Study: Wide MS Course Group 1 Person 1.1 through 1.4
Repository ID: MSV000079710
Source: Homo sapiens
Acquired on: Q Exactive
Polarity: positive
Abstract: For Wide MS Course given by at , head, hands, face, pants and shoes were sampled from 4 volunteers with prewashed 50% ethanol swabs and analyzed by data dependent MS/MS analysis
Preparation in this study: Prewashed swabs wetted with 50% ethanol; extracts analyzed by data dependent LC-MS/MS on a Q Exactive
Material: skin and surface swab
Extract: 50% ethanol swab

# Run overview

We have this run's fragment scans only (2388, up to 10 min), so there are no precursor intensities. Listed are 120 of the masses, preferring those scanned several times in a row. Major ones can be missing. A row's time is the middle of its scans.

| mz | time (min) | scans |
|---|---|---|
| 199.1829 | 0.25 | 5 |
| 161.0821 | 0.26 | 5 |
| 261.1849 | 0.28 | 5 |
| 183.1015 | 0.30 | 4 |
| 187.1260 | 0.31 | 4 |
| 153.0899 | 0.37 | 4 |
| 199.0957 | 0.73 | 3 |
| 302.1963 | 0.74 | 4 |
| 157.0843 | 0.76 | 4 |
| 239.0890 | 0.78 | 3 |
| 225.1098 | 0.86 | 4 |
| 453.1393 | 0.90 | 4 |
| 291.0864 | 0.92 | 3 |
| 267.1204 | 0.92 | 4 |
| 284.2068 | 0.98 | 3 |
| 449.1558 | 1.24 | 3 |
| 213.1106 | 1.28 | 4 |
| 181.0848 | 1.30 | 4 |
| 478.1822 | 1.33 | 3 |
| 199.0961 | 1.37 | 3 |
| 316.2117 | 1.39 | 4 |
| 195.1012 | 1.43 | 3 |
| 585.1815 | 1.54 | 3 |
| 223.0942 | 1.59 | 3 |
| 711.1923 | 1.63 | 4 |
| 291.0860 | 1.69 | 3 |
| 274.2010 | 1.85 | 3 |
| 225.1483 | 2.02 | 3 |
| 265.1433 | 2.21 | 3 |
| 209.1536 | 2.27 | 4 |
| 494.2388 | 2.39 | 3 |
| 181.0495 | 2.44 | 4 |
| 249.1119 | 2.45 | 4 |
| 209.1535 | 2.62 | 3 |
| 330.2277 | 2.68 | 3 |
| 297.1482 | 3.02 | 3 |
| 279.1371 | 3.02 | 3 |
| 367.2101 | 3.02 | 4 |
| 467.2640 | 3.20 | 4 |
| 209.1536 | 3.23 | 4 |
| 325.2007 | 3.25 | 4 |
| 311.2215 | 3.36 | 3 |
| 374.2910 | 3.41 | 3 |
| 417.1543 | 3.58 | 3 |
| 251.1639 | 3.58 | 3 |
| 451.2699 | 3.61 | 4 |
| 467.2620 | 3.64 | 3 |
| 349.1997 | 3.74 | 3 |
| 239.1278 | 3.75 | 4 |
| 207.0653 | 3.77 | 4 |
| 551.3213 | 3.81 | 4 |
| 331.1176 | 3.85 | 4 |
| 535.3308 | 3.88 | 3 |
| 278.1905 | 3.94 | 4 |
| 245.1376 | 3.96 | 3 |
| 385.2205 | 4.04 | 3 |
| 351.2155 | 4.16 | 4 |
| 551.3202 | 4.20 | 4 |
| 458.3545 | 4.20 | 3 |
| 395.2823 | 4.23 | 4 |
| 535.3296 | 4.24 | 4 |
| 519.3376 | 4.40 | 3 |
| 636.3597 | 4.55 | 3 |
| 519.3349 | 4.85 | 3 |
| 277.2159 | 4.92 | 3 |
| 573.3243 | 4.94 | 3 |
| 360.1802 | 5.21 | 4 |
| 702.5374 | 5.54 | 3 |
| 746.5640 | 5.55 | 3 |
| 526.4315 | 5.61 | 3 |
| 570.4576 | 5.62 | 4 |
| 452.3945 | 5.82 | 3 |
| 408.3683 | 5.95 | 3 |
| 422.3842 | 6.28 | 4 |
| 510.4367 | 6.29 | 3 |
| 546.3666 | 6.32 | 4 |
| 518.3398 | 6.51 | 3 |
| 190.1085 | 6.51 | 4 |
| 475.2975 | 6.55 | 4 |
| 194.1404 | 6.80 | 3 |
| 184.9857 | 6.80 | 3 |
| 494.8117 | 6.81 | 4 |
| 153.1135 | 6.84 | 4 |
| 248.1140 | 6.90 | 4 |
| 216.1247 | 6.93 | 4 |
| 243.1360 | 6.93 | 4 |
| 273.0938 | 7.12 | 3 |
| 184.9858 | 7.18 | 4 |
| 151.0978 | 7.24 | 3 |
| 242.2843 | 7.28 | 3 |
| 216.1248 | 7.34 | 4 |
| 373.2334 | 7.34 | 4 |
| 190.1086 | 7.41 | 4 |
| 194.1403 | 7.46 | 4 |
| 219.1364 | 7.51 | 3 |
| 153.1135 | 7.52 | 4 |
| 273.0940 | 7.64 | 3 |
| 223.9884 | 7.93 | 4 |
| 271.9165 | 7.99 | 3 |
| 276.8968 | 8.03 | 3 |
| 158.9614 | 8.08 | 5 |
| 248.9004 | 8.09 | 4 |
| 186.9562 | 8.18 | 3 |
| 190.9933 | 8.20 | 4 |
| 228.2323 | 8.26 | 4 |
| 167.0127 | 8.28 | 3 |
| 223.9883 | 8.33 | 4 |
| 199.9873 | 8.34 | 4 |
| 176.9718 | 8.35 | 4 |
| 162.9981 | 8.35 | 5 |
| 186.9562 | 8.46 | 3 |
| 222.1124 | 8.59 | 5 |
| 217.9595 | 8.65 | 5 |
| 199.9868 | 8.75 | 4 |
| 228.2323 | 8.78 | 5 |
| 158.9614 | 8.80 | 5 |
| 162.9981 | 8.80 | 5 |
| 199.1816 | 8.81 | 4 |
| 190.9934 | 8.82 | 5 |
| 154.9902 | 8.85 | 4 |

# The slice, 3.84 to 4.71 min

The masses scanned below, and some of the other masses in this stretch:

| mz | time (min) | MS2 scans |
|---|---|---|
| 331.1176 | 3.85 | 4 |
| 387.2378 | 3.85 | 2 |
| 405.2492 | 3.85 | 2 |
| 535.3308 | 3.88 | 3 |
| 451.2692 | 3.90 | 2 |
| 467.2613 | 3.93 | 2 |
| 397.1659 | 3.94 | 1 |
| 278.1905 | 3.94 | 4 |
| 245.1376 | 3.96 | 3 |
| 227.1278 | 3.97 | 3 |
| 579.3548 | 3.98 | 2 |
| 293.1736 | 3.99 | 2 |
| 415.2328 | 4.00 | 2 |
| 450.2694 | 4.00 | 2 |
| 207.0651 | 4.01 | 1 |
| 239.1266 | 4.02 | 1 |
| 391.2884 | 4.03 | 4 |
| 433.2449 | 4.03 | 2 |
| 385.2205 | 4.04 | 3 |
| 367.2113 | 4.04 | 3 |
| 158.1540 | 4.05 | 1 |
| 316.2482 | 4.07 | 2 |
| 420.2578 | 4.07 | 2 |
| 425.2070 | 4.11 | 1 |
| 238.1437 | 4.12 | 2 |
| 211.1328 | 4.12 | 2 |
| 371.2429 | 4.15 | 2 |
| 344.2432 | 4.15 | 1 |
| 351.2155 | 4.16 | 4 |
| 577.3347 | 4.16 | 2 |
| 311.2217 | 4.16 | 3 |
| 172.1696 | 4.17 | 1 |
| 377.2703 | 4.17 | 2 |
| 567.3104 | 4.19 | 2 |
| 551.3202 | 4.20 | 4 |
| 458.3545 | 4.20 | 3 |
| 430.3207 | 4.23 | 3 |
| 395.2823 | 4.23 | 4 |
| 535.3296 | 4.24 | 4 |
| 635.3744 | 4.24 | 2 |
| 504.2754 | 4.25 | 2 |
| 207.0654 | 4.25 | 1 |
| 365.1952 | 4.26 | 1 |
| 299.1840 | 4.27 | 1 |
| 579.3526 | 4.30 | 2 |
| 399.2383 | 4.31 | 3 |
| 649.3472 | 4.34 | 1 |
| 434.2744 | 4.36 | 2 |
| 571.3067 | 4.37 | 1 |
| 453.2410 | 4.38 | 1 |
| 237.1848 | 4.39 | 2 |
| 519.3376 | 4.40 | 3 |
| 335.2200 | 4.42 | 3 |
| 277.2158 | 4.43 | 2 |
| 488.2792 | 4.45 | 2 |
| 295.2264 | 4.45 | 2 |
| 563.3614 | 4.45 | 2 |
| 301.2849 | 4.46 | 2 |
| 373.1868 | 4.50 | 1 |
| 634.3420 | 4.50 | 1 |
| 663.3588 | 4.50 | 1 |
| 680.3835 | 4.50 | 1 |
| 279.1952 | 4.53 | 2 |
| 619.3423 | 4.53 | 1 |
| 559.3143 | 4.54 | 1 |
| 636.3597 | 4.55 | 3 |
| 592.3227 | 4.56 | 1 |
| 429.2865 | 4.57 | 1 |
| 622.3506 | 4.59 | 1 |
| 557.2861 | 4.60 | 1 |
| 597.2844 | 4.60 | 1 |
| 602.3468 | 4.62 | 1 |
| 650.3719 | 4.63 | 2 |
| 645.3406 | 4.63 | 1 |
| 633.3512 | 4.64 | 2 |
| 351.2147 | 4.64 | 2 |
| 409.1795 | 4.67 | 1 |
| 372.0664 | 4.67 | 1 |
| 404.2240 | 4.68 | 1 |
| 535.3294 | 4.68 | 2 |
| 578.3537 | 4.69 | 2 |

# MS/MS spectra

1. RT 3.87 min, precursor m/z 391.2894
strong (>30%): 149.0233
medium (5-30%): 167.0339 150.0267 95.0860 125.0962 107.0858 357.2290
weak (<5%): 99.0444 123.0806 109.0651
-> Small ions: 107.0858 C8H11+, 95.0860 C7H11+.

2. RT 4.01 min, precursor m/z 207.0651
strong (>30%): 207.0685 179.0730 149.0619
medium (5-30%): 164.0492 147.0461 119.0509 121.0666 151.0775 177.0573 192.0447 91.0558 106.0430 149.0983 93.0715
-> No confident match or formula.

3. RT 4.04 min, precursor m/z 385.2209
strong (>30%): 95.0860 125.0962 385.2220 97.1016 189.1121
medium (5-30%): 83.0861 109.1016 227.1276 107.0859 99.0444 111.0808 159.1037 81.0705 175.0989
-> Best ion formula, uncertain: C20H33O7+. This ion alone may not settle the call. Estimated probability 0.77.
Peak formulas, by exact mass:
81.0705 = C6H9+
83.0861 = C6H11+
95.0860 = C7H11+
97.1016 = C7H13+
99.0444 = C5H7O2+
107.0859 = C8H11+
109.1016 = C8H13+
111.0808 = C7H11O+
189.1121 = C9H17O4+
227.1276 = C12H19O4+
385.2220 = C20H33O7+ (precursor)

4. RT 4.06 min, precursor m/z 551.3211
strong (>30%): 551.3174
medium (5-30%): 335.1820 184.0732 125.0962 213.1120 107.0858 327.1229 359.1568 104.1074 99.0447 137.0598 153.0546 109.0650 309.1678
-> Small ions: 153.0546 C8H9O3+, 109.0650 C7H9O+, 107.0858 C8H11+, 104.1074 C5H14NO+, 99.0447 C5H7O2+.

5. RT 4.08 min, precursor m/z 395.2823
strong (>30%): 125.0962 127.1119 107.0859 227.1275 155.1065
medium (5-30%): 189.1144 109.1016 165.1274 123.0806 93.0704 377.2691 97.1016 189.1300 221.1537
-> Ranked ion formulas (unconfirmed): C20H43O5S+ 0.11. Small ions: 127.1119 C8H15O+, 109.1016 C8H13+, 107.0859 C8H11+, 97.1016 C7H13+, 93.0704 C7H9+.

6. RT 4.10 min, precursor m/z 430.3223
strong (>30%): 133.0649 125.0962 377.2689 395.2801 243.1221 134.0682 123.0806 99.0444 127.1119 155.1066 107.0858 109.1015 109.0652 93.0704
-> Small ions: 127.1119 C8H15O+, 109.1015 C8H13+, 109.0652 C7H9O+, 107.0858 C8H11+, 99.0444 C5H7O2+, 93.0704 C7H9+.

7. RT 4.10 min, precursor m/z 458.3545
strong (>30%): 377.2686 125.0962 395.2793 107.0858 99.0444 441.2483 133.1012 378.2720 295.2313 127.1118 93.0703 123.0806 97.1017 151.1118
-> Small ions: 151.1118 C10H15O+, 133.1012 C10H13+, 127.1118 C8H15O+, 107.0858 C8H11+, 99.0444 C5H7O2+, 97.1017 C7H13+, 93.0703 C7H9+.

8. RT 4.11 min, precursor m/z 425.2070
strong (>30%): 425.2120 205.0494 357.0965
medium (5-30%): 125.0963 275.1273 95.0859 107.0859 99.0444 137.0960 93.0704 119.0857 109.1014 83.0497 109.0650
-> Small ions: 119.0857 C9H11+, 109.1014 C8H13+, 109.0650 C7H9O+, 107.0859 C8H11+, 99.0444 C5H7O2+, 95.0859 C7H11+, 93.0704 C7H9+, 83.0497 C5H7O+.

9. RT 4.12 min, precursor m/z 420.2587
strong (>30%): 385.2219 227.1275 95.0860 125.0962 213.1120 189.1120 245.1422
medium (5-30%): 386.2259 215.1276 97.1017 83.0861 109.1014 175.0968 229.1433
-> Best ion formula, uncertain: C20H38NO8+.
Peak formulas, by exact mass:
83.0861 = C6H11+
95.0860 = C7H11+
97.1017 = C7H13+
109.1014 = C8H13+
175.0968 = C8H15O4+
189.1120 = C9H17O4+
213.1120 = C11H17O4+
215.1276 = C11H19O4+
227.1275 = C12H19O4+
229.1433 = C12H21O4+
385.2219 = C20H33O7+

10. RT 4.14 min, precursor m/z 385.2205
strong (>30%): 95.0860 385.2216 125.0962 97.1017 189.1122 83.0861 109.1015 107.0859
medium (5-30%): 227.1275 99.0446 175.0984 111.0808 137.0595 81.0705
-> Best ion formula, uncertain: C20H33O7+. This ion alone may not settle the call. Estimated probability 0.73.
Peak formulas, by exact mass:
81.0705 = C6H9+
83.0861 = C6H11+
95.0860 = C7H11+
97.1017 = C7H13+
99.0446 = C5H7O2+
107.0859 = C8H11+
109.1015 = C8H13+
111.0808 = C7H11O+
137.0595 = C8H9O2+
189.1122 = C9H17O4+
227.1275 = C12H19O4+
385.2216 = C20H33O7+ (precursor)

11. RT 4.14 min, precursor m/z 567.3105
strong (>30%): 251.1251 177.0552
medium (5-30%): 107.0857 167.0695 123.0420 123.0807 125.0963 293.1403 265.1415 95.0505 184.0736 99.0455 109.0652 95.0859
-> Best ion formula, uncertain: C28H48NaO10+. The call may need more than this one scan. Estimated probability 0.63.
Peak formulas, by exact mass:
95.0859 = C7H11+
107.0857 = C8H11+
109.0652 = C7H9O+
123.0420 = C5H8NaO2+
167.0695 = C9H11O3+
177.0552 = C10H9O3+
251.1251 = C12H20NaO4+
265.1415 = C13H22NaO4+

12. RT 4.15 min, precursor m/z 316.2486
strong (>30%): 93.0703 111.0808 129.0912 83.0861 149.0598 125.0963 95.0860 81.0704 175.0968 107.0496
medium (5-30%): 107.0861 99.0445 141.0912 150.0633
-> Best ion formula, uncertain: C17H34NO4+. Estimated probability 0.59.
Peak formulas, by exact mass:
81.0704 = C6H9+
83.0861 = C6H11+
93.0703 = C7H9+
95.0860 = C7H11+
99.0445 = C5H7O2+
107.0496 = C7H7O+
107.0861 = C8H11+
111.0808 = C7H11O+
129.0912 = C7H13O2+
141.0912 = C8H13O2+
149.0598 = C9H9O2+
175.0968 = C8H15O4+

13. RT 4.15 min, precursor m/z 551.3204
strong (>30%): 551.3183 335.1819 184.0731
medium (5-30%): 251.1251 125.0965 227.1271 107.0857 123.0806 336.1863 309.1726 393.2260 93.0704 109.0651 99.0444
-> Small ions: 109.0651 C7H9O+, 107.0857 C8H11+, 99.0444 C5H7O2+, 93.0704 C7H9+.

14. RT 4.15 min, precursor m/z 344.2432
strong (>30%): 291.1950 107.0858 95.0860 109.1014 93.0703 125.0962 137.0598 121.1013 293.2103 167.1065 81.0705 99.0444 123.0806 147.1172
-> Best ion formula, uncertain: C18H34NO5+. Estimated probability 0.81.
Peak formulas, by exact mass:
81.0705 = C6H9+
93.0703 = C7H9+
95.0860 = C7H11+
99.0444 = C5H7O2+
107.0858 = C8H11+
109.1014 = C8H13+
121.1013 = C9H13+
137.0598 = C8H9O2+
147.1172 = C11H15+
167.1065 = C10H15O2+
291.1950 = C18H27O3+

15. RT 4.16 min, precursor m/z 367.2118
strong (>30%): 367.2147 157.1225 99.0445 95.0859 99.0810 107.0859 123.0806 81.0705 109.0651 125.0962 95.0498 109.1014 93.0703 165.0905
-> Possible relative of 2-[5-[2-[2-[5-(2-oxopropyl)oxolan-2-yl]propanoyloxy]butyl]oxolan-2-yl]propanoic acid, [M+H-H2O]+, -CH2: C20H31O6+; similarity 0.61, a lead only. Ranked ion formulas (unconfirmed): C20H31O6+ 0.83. If C20H31O6+: peaks explained: 165.0905 C10H13O2+, 157.1225 C9H17O2+, 109.1014 C8H13+, 109.0651 C7H9O+, 107.0859 C8H11+, 99.0810 C6H11O+, 99.0445 C5H7O2+, 95.0859 C7H11+, 95.0498 C6H7O+, 93.0703 C7H9+, 81.0705 C6H9+.

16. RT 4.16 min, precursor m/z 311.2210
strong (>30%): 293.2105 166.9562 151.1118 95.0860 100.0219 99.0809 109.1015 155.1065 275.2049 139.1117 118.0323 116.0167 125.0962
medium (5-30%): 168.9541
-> Best ion formula, uncertain: C18H31O4+. Estimated probability 0.59.
Peak formulas, by exact mass:
95.0860 = C7H11+
99.0809 = C6H11O+
109.1015 = C8H13+
139.1117 = C9H15O+
151.1118 = C10H15O+
155.1065 = C9H15O2+
293.2105 = C18H29O3+

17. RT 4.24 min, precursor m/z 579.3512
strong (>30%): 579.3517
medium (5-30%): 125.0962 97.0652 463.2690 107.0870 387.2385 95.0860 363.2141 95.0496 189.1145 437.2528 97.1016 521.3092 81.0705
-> Small ions: 97.1016 C7H13+, 97.0652 C6H9O+, 95.0860 C7H11+, 95.0496 C6H7O+, 81.0705 C6H9+.

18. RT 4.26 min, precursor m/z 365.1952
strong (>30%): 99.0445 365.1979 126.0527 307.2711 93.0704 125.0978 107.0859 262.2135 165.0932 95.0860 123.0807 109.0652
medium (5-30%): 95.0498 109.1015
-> Small ions: 109.1015 C8H13+, 109.0652 C7H9O+, 107.0859 C8H11+, 99.0445 C5H7O2+, 95.0860 C7H11+, 95.0498 C6H7O+, 93.0704 C7H9+.

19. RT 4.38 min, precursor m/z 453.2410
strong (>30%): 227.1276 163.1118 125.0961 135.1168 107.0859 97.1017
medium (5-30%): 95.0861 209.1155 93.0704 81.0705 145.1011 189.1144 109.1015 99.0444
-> Small ions: 163.1118 C11H15O+, 145.1011 C11H13+, 135.1168 C10H15+, 109.1015 C8H13+, 107.0859 C8H11+, 99.0444 C5H7O2+, 97.1017 C7H13+, 95.0861 C7H11+, 93.0704 C7H9+, 81.0705 C6H9+.

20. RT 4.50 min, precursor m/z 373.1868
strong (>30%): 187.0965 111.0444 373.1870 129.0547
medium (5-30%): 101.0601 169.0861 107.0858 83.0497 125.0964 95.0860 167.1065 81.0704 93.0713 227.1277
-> Possibly a dimer of the ion at 187.0965. Ranked ion formulas (unconfirmed): C19H25N4O4+ 0.42; C18H29O8+ 0.28. Small ions: 129.0547 C6H9O3+, 111.0444 C6H7O2+, 107.0858 C8H11+, 101.0601 C5H9O2+, 95.0860 C7H11+, 83.0497 C5H7O+, 81.0704 C6H9+.

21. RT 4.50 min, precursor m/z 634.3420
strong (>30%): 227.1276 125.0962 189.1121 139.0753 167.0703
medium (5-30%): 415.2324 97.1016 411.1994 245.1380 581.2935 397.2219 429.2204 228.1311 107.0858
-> Best ion formula, uncertain: C30H52NO13+. Estimated probability 0.69.
Peak formulas, by exact mass:
97.1016 = C7H13+
107.0858 = C8H11+
139.0753 = C8H11O2+
167.0703 = C9H11O3+
189.1121 = C9H17O4+
227.1276 = C12H19O4+
245.1380 = C12H21O5+
397.2219 = C21H33O7+
415.2324 = C21H35O8+
581.2935 = C30H45O11+

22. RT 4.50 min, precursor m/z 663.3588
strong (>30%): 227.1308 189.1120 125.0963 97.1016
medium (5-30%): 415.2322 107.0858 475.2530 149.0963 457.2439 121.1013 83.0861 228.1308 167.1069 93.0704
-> C32H55O14+; most likely C32H54O14 as [M+H]+. No structure assigned. Estimated probability 0.89.
Peak formulas, by exact mass:
83.0861 = C6H11+
93.0704 = C7H9+
97.1016 = C7H13+
107.0858 = C8H11+
121.1013 = C9H13+
149.0963 = C10H13O+
167.1069 = C10H15O2+
189.1120 = C9H17O4+
415.2322 = C21H35O8+
457.2439 = C23H37O9+
475.2530 = C23H39O10+

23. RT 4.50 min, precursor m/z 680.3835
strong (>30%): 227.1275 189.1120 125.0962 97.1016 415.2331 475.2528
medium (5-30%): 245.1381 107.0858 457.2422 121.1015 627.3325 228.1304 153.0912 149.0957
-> Comes out with scan 22, and the two masses fit one molecule, C32H54O14, as [M+H]+ there and [M+NH4]+ here. That would make the ion C32H58NO14+.
Peak formulas, by exact mass:
97.1016 = C7H13+
107.0858 = C8H11+
121.1015 = C9H13+
149.0957 = C10H13O+
153.0912 = C9H13O2+
189.1120 = C9H17O4+
227.1275 = C12H19O4+
245.1381 = C12H21O5+
415.2331 = C21H35O8+
457.2422 = C23H37O9+
475.2528 = C23H39O10+

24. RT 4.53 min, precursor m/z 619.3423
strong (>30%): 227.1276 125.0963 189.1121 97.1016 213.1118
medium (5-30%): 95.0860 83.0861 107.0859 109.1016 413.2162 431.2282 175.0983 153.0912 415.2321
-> Small ions: 109.1016 C8H13+, 107.0859 C8H11+, 97.1016 C7H13+, 95.0860 C7H11+, 83.0861 C6H11+.

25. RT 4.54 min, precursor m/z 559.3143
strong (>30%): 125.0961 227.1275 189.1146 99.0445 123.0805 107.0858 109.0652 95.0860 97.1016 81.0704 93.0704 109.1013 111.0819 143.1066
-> Small ions: 109.1013 C8H13+, 109.0652 C7H9O+, 107.0858 C8H11+, 99.0445 C5H7O2+, 97.1016 C7H13+, 95.0860 C7H11+, 93.0704 C7H9+, 81.0704 C6H9+.

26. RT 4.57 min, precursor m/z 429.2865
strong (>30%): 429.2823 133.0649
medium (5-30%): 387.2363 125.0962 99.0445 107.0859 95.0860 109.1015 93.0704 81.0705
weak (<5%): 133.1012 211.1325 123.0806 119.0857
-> Ranked ion formulas (unconfirmed): C23H41O7+ 0.27. Small ions: 133.1012 C10H13+, 119.0857 C9H11+, 109.1015 C8H13+, 107.0859 C8H11+, 99.0445 C5H7O2+, 95.0860 C7H11+, 93.0704 C7H9+, 81.0705 C6H9+.

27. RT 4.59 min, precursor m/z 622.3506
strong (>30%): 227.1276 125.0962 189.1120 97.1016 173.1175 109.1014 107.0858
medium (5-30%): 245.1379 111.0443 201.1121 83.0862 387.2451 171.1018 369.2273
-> Small ions: 173.1175 C9H17O3+, 171.1018 C9H15O3+, 111.0443 C6H7O2+, 109.1014 C8H13+, 107.0858 C8H11+, 97.1016 C7H13+, 83.0862 C6H11+.

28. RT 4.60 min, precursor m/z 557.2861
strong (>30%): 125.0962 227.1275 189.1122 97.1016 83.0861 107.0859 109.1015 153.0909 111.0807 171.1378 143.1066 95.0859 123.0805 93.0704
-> Ranked ion formulas (unconfirmed): C30H41N2O8+ 0.31. Small ions: 111.0807 C7H11O+, 109.1015 C8H13+, 107.0859 C8H11+, 97.1016 C7H13+, 95.0859 C7H11+, 93.0704 C7H9+, 83.0861 C6H11+.

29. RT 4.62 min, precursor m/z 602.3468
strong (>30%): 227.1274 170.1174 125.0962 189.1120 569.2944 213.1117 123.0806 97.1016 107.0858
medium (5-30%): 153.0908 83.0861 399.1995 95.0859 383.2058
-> Small ions: 107.0858 C8H11+, 97.1016 C7H13+, 95.0859 C7H11+, 83.0861 C6H11+.

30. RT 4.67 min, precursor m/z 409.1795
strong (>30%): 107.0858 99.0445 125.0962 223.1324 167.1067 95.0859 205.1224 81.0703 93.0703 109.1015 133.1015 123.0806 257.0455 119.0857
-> Ranked ion formulas (unconfirmed): C28H25O3+ 0.70. If C28H25O3+: peaks explained: 205.1224 C13H17O2+, 167.1067 C10H15O2+, 133.1015 C10H13+, 119.0857 C9H11+, 109.1015 C8H13+, 107.0858 C8H11+, 99.0445 C5H7O2+, 95.0859 C7H11+, 93.0703 C7H9+, 81.0703 C6H9+.

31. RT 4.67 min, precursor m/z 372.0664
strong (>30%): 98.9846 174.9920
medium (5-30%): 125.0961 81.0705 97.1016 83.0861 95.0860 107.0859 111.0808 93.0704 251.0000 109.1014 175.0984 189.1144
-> Best ion formula, uncertain: C11H26Cl3NO4P+. Estimated probability 0.54.
Peak formulas, by exact mass:
81.0705 = C6H9+
83.0861 = C6H11+
93.0704 = C7H9+
95.0860 = C7H11+
97.1016 = C7H13+
107.0859 = C8H11+
109.1014 = C8H13+
111.0808 = C7H11O+

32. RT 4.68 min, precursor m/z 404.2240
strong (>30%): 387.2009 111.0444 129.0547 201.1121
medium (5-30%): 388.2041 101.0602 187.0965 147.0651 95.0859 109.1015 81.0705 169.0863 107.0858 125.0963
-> Ranked ion formulas (unconfirmed): C17H35NNaO8+ 0.09. Small ions: 129.0547 C6H9O3+, 111.0444 C6H7O2+, 109.1015 C8H13+, 107.0858 C8H11+, 101.0602 C5H9O2+, 95.0859 C7H11+, 81.0705 C6H9+.

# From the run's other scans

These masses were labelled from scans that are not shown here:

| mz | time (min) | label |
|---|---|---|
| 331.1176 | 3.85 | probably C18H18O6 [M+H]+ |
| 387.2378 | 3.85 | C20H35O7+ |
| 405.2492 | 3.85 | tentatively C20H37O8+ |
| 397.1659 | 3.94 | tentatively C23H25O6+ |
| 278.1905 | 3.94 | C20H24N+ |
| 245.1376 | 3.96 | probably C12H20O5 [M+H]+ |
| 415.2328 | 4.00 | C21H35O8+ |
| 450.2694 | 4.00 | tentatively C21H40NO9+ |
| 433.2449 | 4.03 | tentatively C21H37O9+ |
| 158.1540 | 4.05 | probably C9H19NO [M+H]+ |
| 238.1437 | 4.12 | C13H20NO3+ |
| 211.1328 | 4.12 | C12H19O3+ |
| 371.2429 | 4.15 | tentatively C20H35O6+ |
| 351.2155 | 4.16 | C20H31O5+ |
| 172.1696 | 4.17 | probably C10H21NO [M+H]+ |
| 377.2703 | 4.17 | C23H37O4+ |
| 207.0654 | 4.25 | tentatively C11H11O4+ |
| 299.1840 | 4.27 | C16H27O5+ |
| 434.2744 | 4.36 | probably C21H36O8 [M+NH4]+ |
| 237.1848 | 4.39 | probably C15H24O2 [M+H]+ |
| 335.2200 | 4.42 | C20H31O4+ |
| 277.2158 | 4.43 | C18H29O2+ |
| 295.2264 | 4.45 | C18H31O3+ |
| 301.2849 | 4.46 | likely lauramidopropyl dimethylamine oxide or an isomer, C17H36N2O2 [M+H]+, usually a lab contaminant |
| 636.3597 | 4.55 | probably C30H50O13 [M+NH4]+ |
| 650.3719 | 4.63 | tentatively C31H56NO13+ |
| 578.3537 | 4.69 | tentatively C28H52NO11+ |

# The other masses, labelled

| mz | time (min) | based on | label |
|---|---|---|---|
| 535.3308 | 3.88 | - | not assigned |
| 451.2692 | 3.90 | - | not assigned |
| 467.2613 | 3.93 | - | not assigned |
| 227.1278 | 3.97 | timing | probably [M+H-H2O]+ of the molecule that gives 245.1376 (C12H20O5) |
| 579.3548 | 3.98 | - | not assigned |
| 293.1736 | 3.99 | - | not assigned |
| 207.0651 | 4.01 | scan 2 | not assigned |
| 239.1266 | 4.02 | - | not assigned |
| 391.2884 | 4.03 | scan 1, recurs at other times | not assigned (perhaps background, or a peak's tail) |
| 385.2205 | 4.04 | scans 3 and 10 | tentatively C20H33O7+ |
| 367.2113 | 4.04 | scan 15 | not assigned |
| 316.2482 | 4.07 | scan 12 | tentatively C17H34NO4+ |
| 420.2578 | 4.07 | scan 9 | tentatively C20H38NO8+ |
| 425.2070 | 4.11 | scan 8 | not assigned |
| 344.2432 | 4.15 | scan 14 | tentatively C18H34NO5+ |
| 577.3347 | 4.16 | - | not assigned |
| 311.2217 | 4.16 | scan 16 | tentatively C18H31O4+ |
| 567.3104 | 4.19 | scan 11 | tentatively C28H48NaO10+ |
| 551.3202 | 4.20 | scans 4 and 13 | not assigned |
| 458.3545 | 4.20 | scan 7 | not assigned |
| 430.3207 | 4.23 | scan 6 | not assigned |
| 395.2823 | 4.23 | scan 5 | not assigned |
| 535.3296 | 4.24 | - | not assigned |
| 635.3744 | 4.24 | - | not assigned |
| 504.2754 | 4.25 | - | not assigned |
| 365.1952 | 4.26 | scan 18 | not assigned |
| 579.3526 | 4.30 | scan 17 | not assigned |
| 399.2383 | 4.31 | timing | probably [M+H-H2O]+ of the molecule that gives 434.2744 (C21H36O8) |
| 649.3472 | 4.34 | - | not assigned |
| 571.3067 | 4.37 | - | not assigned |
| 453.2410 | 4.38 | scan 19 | not assigned |
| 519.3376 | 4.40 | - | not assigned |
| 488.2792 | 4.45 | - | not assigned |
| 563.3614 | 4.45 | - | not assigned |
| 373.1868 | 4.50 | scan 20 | not assigned |
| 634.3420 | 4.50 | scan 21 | tentatively C30H52NO13+ |
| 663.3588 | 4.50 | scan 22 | probably C32H54O14 [M+H]+ |
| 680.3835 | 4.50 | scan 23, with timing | probably [M+NH4]+ of the molecule that gives 663.3588 (C32H54O14) |
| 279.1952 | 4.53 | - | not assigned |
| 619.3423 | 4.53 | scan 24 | not assigned |
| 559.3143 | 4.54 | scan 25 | not assigned |
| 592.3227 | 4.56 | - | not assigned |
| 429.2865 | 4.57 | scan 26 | not assigned |
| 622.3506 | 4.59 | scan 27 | not assigned |
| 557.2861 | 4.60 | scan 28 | not assigned |
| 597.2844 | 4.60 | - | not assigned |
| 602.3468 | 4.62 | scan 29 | not assigned |
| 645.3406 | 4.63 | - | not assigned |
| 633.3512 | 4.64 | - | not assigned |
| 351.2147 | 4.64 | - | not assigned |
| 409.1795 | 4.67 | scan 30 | not assigned |
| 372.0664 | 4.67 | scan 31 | tentatively C11H26Cl3NO4P+ |
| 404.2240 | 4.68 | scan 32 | not assigned |
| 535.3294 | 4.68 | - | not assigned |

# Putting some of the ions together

- At 3.96 min, 2 masses probably come from one molecule, C12H20O5: 245.1376 [M+H]+ and 227.1278 [M+H-H2O]+.
- At 4.36 min, 2 masses probably come from one molecule, C21H36O8: 434.2744 [M+NH4]+ and 399.2383 [M+H-H2O]+.
- At 4.50 min, 2 masses probably come from one molecule, C32H54O14: 663.3588 [M+H]+ and 680.3835 [M+NH4]+.